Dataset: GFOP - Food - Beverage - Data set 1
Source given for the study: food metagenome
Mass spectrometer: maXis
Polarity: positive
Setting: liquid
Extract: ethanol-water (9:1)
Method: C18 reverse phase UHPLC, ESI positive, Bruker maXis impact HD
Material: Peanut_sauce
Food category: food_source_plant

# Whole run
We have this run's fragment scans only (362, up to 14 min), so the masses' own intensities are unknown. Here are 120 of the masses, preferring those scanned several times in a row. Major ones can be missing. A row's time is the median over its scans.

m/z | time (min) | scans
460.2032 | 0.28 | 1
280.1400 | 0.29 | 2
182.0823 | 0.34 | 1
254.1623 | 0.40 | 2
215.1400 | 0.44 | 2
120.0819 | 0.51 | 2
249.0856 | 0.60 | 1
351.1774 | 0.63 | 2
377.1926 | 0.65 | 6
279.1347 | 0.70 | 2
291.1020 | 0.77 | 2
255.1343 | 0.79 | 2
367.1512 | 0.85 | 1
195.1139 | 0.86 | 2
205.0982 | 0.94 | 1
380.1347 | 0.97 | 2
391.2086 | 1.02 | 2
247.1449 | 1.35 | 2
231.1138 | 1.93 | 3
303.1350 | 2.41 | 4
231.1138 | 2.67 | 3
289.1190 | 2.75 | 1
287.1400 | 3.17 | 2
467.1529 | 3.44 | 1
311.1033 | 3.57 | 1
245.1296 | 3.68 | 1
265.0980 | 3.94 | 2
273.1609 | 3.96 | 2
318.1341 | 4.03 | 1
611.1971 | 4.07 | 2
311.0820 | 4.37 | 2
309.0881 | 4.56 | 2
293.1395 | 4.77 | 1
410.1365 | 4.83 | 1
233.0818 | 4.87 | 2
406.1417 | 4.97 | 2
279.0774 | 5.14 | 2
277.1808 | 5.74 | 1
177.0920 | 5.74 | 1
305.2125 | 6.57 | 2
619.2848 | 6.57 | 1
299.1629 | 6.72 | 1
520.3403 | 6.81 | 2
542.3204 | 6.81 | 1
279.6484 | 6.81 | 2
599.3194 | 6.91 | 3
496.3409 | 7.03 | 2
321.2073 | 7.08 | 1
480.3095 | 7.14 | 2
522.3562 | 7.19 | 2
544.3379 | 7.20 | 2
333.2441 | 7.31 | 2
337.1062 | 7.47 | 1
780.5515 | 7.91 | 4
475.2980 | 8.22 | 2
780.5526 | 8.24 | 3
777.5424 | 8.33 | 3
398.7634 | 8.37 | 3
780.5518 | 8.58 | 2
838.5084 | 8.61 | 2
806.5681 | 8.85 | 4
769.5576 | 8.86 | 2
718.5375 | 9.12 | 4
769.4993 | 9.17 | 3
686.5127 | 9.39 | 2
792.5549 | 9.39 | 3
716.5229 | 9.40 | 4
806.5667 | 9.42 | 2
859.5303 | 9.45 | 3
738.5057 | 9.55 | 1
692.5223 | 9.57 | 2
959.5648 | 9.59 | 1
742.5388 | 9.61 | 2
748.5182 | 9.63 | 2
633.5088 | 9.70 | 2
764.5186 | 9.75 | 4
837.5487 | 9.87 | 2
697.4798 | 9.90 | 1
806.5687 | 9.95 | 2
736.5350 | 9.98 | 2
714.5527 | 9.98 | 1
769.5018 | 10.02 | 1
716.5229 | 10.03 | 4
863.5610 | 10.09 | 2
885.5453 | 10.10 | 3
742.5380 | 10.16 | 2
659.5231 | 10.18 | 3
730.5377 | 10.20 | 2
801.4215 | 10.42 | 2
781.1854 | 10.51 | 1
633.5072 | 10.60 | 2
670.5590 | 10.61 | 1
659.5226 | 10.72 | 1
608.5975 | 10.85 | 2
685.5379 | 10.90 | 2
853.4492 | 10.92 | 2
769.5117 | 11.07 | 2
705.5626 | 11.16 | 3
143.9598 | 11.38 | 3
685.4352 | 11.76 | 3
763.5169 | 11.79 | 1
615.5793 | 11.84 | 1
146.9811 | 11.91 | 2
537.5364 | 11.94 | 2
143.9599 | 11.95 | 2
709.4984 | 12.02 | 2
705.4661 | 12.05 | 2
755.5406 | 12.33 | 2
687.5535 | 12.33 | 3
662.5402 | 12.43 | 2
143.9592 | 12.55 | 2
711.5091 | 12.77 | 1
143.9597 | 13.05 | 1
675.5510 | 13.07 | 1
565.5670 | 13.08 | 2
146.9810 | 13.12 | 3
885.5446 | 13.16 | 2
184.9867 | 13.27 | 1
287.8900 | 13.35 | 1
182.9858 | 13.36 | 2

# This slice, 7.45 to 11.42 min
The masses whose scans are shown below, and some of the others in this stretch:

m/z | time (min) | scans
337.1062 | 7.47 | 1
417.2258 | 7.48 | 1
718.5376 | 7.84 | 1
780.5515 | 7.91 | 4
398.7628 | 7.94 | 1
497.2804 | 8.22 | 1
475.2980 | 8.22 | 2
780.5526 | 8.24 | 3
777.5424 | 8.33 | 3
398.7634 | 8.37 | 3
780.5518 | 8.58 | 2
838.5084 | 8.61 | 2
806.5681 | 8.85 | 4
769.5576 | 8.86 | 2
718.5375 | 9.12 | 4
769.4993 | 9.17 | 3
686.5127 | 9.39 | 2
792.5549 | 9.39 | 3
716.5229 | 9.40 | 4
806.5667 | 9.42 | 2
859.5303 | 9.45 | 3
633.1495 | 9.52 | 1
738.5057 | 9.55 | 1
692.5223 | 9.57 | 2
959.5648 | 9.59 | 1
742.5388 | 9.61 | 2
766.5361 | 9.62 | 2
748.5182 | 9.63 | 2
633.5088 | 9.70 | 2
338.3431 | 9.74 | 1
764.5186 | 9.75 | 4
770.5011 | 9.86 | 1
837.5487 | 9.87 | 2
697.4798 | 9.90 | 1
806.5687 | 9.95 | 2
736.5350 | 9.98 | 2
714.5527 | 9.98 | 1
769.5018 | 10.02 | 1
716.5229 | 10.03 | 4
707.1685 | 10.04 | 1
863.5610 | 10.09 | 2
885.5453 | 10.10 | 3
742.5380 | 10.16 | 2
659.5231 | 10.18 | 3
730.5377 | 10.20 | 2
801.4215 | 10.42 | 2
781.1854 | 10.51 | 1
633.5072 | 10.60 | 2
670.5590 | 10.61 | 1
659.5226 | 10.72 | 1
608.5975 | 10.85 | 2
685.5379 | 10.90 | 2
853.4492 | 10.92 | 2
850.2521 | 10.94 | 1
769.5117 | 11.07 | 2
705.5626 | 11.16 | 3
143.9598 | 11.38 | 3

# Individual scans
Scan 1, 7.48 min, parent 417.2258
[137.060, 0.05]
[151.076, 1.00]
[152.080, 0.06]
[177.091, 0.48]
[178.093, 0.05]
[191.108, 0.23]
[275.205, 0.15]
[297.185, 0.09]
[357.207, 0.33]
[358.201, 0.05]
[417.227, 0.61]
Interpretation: [M+Na]+ of C22H34O6; probably CCCCCC(CC(CCc1ccc(OC)c(OC)c1)OC(C)=O)OC(C)=O or a near isomer. (p = 0.73). Likely class: Fatty Acyls.
Annotated peaks:
  417.227 = precursor
  357.207 = C20H30NaO4+ loss of C2H4O2
  297.185 = C18H26NaO2+
  191.108 = C12H15O2+
  177.091 = C11H13O2+
  151.076 = C9H11O2+
  137.060 = C8H9O2+

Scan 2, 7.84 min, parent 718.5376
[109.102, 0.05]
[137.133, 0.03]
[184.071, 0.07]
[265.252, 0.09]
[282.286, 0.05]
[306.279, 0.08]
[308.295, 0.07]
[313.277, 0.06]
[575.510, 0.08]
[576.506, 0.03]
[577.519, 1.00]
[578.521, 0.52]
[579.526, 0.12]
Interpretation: The ion is C39H77NO8P+.

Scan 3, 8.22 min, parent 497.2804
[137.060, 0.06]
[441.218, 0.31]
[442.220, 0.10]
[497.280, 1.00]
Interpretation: Tentatively bis(2,4-ditert-butylphenyl) hydrogen phosphate, CC(C)(C)c1ccc(OP(=O)(O)Oc2ccc(C(C)(C)C)cc2C(C)(C)C)c(C(C)(C)C)c1 (C28H43O4P, [M+Na]+). (p = 0.54). Likely class: Organic phosphoric acids and derivatives. Another ion of the same compound would help confirm this.
Annotated peaks:
  497.280 = precursor
  441.218 = C24H35NaO4P+ loss of C4H8

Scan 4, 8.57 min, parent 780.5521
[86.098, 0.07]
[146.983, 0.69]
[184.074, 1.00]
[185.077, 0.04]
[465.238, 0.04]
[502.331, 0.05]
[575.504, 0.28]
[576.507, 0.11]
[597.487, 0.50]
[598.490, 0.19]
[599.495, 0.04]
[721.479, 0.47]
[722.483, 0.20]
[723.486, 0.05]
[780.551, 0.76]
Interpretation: Tentative composition C42H80NNaO8P+. (p = 0.62). Likely class: Glycerophospholipids.
Annotated peaks:
  780.551 = precursor
  721.479 = C39H71NaO8P+ loss of C3H9N
  146.983 = C2H5NaO4P+

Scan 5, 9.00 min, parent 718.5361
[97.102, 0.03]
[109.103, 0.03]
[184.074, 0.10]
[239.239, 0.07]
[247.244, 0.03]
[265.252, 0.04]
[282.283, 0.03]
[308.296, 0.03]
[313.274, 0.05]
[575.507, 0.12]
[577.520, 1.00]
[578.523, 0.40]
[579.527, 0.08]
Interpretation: The ion is C39H77NO8P+. (p = 1.00). Likely class: Glycerophospholipids.
Annotated peaks:
  577.520 = C37H69O4+
  575.507 = C37H67O4+
  313.274 = C19H37O3+
  239.239 = C16H31O+
  184.074 = C5H15NO4P+

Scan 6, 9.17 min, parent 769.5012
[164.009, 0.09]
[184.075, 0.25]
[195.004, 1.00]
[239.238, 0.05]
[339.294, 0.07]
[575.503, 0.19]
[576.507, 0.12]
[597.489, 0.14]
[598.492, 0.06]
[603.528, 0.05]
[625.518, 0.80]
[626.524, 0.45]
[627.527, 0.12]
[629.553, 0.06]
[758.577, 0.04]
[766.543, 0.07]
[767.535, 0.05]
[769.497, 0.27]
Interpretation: Ion C40H75NaO10P+, likely [M+Na]+ of C40H75O10P; structure open. (p = 0.95). Likely class: Glycerophospholipids.
Annotated peaks:
  769.497 = precursor
  629.553 = C39H74NaO4+
  339.294 = C21H39O3+
  239.238 = C16H31O+
  195.004 = C3H9NaO6P+

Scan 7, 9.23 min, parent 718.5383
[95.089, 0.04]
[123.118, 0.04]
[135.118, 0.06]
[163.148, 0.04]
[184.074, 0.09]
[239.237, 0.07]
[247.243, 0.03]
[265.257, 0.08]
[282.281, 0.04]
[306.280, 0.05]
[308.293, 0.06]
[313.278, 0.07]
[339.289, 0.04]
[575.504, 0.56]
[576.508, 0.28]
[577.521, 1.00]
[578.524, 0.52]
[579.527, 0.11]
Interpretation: The ion is C39H77NO8P+. (p = 1.00). Likely class: Glycerophospholipids.
Annotated peaks:
  577.521 = C37H69O4+
  575.504 = C37H67O4+
  306.280 = C20H36NO+
  184.074 = C5H15NO4P+
  135.118 = C10H15+

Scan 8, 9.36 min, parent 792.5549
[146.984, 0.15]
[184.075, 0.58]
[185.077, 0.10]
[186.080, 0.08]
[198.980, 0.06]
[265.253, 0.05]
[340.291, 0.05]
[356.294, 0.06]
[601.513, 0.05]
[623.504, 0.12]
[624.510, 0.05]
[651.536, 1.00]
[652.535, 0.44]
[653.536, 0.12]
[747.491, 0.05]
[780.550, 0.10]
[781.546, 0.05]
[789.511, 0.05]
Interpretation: The ion is C45H79NO8P+.

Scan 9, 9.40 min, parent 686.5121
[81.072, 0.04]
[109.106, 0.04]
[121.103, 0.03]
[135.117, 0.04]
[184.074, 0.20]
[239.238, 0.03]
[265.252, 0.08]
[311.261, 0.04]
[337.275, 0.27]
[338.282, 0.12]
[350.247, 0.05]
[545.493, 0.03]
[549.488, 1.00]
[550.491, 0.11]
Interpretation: The ion is C38H73NO7P+.

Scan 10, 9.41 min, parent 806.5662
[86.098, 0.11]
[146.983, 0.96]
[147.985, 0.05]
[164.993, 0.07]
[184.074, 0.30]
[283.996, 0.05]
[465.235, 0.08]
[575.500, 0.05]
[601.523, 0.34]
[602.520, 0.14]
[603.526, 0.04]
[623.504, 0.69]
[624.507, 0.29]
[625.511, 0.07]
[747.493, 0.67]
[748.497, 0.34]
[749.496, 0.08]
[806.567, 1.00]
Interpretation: Tentative composition C44H82NNaO8P+. (p = 0.74). Likely class: Glycerophospholipids.
Annotated peaks:
  806.567 = precursor
  748.497 = C40H72NNaO8P+ loss of C4H10
  602.520 = C38H68NO4+
  164.993 = C2H7NaO5P+
  146.983 = C2H5NaO4P+

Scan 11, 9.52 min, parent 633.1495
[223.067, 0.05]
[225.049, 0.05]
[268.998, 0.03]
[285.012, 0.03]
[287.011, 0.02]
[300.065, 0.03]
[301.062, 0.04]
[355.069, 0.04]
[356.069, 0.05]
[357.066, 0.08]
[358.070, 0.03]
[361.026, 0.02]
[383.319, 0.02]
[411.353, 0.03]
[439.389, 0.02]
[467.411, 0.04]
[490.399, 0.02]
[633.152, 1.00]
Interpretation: Reads as siloxane background ion. A better scan would help confirm this. (p = 0.93)

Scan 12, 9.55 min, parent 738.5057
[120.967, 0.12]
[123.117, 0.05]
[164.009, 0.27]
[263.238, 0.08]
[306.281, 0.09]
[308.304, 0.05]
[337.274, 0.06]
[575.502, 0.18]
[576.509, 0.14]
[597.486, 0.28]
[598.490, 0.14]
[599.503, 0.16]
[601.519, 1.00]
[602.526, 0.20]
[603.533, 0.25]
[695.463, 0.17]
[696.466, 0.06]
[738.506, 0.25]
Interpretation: Ion C39H74NNaO8P+, likely [M+Na]+ of C39H74NO8P; structure open. (p = 0.83). Likely class: Glycerophospholipids.
Annotated peaks:
  738.506 = precursor
  695.463 = C37H69NaO8P+ loss of C2H5N
  603.533 = C37H72NaO4+
  601.519 = C37H70NaO4+
  599.503 = C37H68NaO4+
  597.486 = C37H66NaO4+
  306.281 = C20H36NO+
  263.238 = C18H31O+
  164.009 = C2H8NNaO4P+
  123.117 = C9H15+

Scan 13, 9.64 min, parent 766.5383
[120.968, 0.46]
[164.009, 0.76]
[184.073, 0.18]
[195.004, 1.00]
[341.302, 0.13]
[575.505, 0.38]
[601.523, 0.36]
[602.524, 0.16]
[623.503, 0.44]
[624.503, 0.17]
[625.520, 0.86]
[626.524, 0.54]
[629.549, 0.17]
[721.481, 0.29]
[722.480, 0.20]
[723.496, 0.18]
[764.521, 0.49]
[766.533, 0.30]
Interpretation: The ion is C43H77NO8P+.

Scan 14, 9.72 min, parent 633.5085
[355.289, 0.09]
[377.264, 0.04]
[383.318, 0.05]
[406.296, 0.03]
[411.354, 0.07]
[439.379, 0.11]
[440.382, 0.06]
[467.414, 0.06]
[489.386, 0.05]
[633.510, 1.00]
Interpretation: Tentative composition C37H70NaO6+. A better scan would help confirm this.

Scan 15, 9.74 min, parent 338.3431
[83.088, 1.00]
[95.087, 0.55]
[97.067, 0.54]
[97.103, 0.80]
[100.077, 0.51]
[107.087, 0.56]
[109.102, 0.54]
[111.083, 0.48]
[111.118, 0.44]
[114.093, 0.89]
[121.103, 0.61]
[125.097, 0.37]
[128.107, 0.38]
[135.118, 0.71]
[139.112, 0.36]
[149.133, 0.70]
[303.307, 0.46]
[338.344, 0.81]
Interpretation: The ion is C22H44NO+. (p = 1.00). Likely class: Fatty Acyls.
Annotated peaks:
  338.344 = precursor
  303.307 = C22H39+ loss of H2O + NH3
  149.133 = C11H17+
  139.112 = C9H15O+
  135.118 = C10H15+
  128.107 = C7H14NO+
  125.097 = C8H13O+
  121.103 = C9H13+
  114.093 = C6H12NO+
  111.118 = C8H15+
  109.102 = C8H13+
  107.087 = C8H11+
  100.077 = C5H10NO+
  97.103 = C7H13+

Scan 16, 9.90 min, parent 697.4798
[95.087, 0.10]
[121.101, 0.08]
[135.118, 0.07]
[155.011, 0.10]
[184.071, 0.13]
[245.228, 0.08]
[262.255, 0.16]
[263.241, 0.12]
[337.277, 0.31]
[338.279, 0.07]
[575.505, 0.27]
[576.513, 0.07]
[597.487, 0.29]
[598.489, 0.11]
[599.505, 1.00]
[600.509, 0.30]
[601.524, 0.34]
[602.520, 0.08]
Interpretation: Tentatively the lipid PA 36:4 (C39H69O8P, [M+H]+). (p = 0.50).
Annotated peaks:
  601.524 = C39H69O4+ loss of HO4P
  599.505 = C39H67O4+ loss of H3PO4
  575.505 = C37H67O4+
  337.277 = C21H37O3+
  245.228 = C18H29+
  155.011 = C3H8O5P+
  135.118 = C10H15+
  121.101 = C9H13+

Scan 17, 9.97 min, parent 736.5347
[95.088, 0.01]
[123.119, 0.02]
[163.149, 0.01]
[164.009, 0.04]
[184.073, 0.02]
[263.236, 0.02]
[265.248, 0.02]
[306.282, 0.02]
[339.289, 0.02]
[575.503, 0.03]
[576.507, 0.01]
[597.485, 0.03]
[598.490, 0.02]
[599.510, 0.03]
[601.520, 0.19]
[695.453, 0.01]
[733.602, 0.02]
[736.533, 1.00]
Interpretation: Tentatively the lipid HexCer 34:2;O3 (C40H75NO9, [M+Na]+). Another ion of the same compound would help confirm this. (p = 0.89).
Annotated peaks:
  736.533 = precursor
  599.510 = C39H67O4+
  598.490 = C38H64NO4+
  575.503 = C35H68NaO4+
  339.289 = C19H40NaO3+
  306.282 = C20H36NO+
  263.236 = C16H32NaO+
  164.009 = C6H5NaO4+•
  163.149 = C12H19+

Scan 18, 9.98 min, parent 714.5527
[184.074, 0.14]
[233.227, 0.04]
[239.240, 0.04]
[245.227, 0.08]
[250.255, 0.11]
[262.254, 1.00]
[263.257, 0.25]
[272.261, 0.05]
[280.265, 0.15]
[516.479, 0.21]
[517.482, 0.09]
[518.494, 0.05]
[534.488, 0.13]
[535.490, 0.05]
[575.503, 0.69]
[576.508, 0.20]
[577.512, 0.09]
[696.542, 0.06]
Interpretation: Elutes with scan 17, and together they fit one molecule, C40H75NO9, as [M+Na]+ there and [M+H]+ here. Tentatively the lipid HexCer 34:2;O3 (C40H75NO9, [M+H]+). (p = 0.53).
Annotated peaks:
  696.542 = C40H74NO8+ loss of H2O
  518.494 = C34H64NO2+
  280.265 = C18H34NO+
  272.261 = C16H34NO2+
  262.254 = C18H32N+
  250.255 = C17H32N+
  245.227 = C18H29+
  239.240 = C16H31O+
  233.227 = C17H29+

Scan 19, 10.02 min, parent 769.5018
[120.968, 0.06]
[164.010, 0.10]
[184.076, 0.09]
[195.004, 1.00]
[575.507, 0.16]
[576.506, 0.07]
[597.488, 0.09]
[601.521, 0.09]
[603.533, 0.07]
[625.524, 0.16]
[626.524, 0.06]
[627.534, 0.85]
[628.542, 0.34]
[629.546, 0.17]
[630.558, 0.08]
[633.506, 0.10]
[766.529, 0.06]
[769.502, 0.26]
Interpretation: Ion C40H75NaO10P+, likely [M+Na]+ of C40H75O10P; structure open. (p = 0.84). Likely class: Glycerophospholipids.
Annotated peaks:
  769.502 = precursor
  627.534 = C39H72NaO4+
  195.004 = C3H9NaO6P+
  164.010 = C6H5NaO4+•

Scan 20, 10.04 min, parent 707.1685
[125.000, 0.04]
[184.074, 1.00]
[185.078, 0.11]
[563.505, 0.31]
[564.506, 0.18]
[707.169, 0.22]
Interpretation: Reads as siloxane background ion. A better scan would help confirm this. (p = 0.93)

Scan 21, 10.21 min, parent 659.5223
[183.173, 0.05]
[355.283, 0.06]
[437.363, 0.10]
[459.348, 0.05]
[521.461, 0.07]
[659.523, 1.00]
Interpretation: Ion C39H72NaO6+, likely [M+Na]+ of C39H72O6; structure open. (p = 0.76). Likely class: Glycerolipids. A better scan would help confirm this.
Annotated peaks:
  659.523 = precursor
  459.348 = C27H48NaO4+
  355.283 = C19H40NaO4+

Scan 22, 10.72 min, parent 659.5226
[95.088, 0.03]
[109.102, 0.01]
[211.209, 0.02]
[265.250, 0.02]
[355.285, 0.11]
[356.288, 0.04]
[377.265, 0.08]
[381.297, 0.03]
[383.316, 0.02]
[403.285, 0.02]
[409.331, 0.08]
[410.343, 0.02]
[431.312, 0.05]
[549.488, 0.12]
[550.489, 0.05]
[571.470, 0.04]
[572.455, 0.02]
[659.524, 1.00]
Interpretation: Ion C39H72NaO6+, likely [M+Na]+ of C39H72O6; structure open. (p = 0.76). Likely class: Glycerolipids. A better scan would help confirm this.
Annotated peaks:
  659.524 = precursor
  571.470 = C35H64NaO4+ loss of C4H8O2
  403.285 = C23H40NaO4+
  383.316 = C21H44NaO4+
  109.102 = C8H13+

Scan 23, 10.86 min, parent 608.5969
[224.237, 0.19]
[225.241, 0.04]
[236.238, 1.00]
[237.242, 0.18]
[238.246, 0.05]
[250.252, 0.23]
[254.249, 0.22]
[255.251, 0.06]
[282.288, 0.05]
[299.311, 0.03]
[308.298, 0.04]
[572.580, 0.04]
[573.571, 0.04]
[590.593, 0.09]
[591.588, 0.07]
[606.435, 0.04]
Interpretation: Probably Cer 39:1;O2, C39H77NO3, as [M+H]+. A better scan would help confirm this. (p = 0.79).
Annotated peaks:
  590.593 = C39H76NO2+ loss of H2O
  308.298 = C20H38NO+
  254.249 = C16H32NO+
  236.238 = C16H30N+

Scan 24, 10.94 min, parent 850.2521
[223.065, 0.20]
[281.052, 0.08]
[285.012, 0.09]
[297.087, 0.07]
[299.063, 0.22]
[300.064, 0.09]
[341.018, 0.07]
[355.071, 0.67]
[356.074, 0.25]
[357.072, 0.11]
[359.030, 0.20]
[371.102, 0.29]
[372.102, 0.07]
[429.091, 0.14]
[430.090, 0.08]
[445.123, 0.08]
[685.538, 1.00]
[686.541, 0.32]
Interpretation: Reads as siloxane background ion. (p = 0.95)

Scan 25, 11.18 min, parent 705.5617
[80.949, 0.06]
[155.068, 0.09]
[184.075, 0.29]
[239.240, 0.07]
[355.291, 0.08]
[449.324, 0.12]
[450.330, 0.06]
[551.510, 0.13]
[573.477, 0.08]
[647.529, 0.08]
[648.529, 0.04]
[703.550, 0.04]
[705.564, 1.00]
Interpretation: Tentative formulas, best first: C38H77N2O9+ 0.09.

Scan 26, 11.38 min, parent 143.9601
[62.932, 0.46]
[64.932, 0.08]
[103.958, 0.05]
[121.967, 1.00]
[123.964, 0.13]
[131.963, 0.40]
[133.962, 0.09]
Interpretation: Reads as inorganic or metal-containing ion. (p = 0.80)

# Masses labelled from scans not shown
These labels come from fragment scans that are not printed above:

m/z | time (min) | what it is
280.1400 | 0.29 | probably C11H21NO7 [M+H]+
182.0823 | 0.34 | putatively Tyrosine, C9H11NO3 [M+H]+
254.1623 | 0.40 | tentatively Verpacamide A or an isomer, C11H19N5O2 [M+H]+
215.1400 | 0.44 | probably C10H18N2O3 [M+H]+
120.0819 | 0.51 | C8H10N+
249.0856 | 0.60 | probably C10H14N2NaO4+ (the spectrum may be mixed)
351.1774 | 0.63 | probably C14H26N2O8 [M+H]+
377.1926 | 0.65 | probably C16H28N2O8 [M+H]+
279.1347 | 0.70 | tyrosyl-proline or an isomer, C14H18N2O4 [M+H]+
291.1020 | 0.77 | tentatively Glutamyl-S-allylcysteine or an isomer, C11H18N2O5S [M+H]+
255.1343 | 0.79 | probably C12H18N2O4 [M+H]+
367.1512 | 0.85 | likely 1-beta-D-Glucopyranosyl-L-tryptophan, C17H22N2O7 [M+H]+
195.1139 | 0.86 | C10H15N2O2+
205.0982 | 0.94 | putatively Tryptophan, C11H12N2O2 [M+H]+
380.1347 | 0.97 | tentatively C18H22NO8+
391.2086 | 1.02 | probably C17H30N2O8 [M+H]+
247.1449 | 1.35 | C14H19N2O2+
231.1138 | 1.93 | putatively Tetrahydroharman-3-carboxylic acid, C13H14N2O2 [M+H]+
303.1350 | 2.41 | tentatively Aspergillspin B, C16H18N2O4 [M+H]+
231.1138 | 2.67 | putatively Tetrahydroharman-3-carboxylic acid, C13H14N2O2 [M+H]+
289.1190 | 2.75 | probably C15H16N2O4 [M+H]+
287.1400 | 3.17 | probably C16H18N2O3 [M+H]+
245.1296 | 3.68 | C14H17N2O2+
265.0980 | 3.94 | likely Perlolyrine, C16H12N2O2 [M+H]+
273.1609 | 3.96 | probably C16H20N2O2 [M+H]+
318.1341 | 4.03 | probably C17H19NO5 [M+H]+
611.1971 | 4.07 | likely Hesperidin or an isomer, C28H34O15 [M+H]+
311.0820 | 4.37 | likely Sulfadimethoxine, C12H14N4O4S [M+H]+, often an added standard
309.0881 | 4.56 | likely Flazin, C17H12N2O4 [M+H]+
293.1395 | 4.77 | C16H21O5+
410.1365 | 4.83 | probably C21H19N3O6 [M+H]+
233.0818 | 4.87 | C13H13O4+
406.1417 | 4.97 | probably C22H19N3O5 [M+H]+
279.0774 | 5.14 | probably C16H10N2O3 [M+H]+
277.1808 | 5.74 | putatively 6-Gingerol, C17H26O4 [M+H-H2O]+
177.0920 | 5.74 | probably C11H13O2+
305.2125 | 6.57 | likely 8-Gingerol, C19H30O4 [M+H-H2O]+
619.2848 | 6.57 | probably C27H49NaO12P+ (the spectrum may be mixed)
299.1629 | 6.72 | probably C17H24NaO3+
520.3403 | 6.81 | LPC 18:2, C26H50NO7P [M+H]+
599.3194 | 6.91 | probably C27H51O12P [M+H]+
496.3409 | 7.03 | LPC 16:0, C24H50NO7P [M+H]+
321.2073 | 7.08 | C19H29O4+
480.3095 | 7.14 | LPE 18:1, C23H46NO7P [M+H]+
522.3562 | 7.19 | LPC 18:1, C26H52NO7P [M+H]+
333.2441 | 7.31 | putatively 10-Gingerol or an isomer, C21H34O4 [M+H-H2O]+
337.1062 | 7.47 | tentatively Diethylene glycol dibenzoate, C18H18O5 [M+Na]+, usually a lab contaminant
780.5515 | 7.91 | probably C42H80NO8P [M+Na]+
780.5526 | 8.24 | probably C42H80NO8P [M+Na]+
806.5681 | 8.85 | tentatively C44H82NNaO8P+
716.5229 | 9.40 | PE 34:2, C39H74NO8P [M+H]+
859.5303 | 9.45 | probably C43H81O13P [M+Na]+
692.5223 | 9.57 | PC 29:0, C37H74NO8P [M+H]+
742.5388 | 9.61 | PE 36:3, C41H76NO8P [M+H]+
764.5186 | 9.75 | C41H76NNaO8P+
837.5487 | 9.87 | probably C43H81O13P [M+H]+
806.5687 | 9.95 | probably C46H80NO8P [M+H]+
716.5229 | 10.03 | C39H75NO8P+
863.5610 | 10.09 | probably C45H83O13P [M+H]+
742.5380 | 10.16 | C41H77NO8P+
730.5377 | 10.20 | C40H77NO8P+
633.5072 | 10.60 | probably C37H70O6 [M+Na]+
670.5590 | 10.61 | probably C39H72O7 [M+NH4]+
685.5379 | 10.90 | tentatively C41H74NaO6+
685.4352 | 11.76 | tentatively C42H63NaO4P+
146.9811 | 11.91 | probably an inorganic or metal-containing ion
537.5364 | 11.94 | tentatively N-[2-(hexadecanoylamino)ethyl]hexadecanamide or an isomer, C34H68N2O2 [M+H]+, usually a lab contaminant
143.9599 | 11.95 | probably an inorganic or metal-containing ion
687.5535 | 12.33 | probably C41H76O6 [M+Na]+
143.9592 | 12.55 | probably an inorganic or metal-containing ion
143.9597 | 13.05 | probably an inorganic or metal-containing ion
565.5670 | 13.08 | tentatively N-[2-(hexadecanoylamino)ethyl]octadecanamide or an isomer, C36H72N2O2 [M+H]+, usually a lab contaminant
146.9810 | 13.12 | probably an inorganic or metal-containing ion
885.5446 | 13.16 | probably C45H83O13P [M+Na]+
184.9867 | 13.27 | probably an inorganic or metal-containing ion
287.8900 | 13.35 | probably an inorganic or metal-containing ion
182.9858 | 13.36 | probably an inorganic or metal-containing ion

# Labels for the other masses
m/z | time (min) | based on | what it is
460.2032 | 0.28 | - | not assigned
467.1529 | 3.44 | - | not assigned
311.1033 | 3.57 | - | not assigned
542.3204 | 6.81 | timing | probably [M+Na]+ of the molecule that gives 520.3403 (LPC 18:2)
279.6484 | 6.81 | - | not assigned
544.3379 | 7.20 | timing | probably [M+Na]+ of the molecule that gives 522.3562 (LPC 18:1)
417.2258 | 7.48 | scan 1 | likely CCCCCC(CC(CCc1ccc(OC)c(OC)c1)OC(C)=O)OC(C)=O or an isomer, C22H34O6 [M+Na]+
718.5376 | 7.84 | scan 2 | probably C39H77NO8P+
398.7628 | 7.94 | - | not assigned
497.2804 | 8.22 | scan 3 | tentatively bis(2,4-ditert-butylphenyl) hydrogen phosphate, C28H43O4P [M+Na]+, usually a lab contaminant
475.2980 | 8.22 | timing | probably [M+H]+ of the molecule that gives 497.2804 (C28H43O4P), usually a lab contaminant
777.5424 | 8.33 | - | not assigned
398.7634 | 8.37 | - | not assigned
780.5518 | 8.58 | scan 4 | tentatively C42H80NNaO8P+
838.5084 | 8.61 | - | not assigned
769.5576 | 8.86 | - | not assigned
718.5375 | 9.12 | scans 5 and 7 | C39H77NO8P+
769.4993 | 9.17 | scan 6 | probably C40H75O10P [M+Na]+
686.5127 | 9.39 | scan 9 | probably C38H73NO7P+
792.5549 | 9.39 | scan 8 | probably C45H79NO8P+
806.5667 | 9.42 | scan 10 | tentatively C44H82NNaO8P+
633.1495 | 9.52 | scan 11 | probably a siloxane background ion
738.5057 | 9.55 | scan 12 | probably C39H74NO8P [M+Na]+
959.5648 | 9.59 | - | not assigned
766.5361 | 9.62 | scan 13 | probably C43H77NO8P+
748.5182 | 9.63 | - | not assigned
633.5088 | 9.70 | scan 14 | tentatively C37H70NaO6+
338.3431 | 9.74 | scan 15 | C22H44NO+
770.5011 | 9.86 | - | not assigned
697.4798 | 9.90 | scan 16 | tentatively PA 36:4, C39H69O8P [M+H]+
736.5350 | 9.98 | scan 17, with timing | probably [M+Na]+ of the molecule that gives 714.5527 (tentatively HexCer 34:2;O3)
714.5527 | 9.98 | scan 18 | tentatively HexCer 34:2;O3, C40H75NO9 [M+H]+
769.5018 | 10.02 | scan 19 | probably C40H75O10P [M+Na]+
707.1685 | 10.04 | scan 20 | probably a siloxane background ion
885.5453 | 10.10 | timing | probably [M+Na]+ of the molecule that gives 863.5610 (C45H83O13P)
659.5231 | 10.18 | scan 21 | probably C39H72O6 [M+Na]+
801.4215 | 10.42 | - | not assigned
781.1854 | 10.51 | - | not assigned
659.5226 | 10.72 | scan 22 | probably C39H72O6 [M+Na]+
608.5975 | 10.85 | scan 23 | likely Cer 39:1;O2, C39H77NO3 [M+H]+
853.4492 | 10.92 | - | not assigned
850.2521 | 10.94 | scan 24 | probably a siloxane background ion
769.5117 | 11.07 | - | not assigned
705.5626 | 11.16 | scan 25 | not assigned
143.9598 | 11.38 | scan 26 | probably an inorganic or metal-containing ion
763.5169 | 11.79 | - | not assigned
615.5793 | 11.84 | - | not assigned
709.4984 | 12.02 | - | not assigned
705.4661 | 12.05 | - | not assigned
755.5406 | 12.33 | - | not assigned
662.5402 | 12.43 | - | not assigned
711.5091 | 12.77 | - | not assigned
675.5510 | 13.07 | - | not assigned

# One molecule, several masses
- At 6.81 min, 2 masses probably come from one molecule, LPC 18:2 (C26H50NO7P): 520.3403 [M+H]+ and 542.3204 [M+Na]+.
- At 7.19 min, 2 masses probably come from one molecule, LPC 18:1 (C26H52NO7P): 522.3562 [M+H]+ and 544.3379 [M+Na]+.
- At 8.22 min, 2 masses probably come from one molecule, tentatively bis(2,4-ditert-butylphenyl) hydrogen phosphate (C28H43O4P), usually a lab contaminant: 497.2804 [M+Na]+ and 475.2980 [M+H]+.
- At 9.98 min, 2 masses probably come from one molecule, tentatively HexCer 34:2;O3 (C40H75NO9): 714.5527 [M+H]+ and 736.5350 [M+Na]+.
- At 10.09 min, 2 masses probably come from one molecule, C45H83O13P: 863.5610 [M+H]+ and 885.5453 [M+Na]+.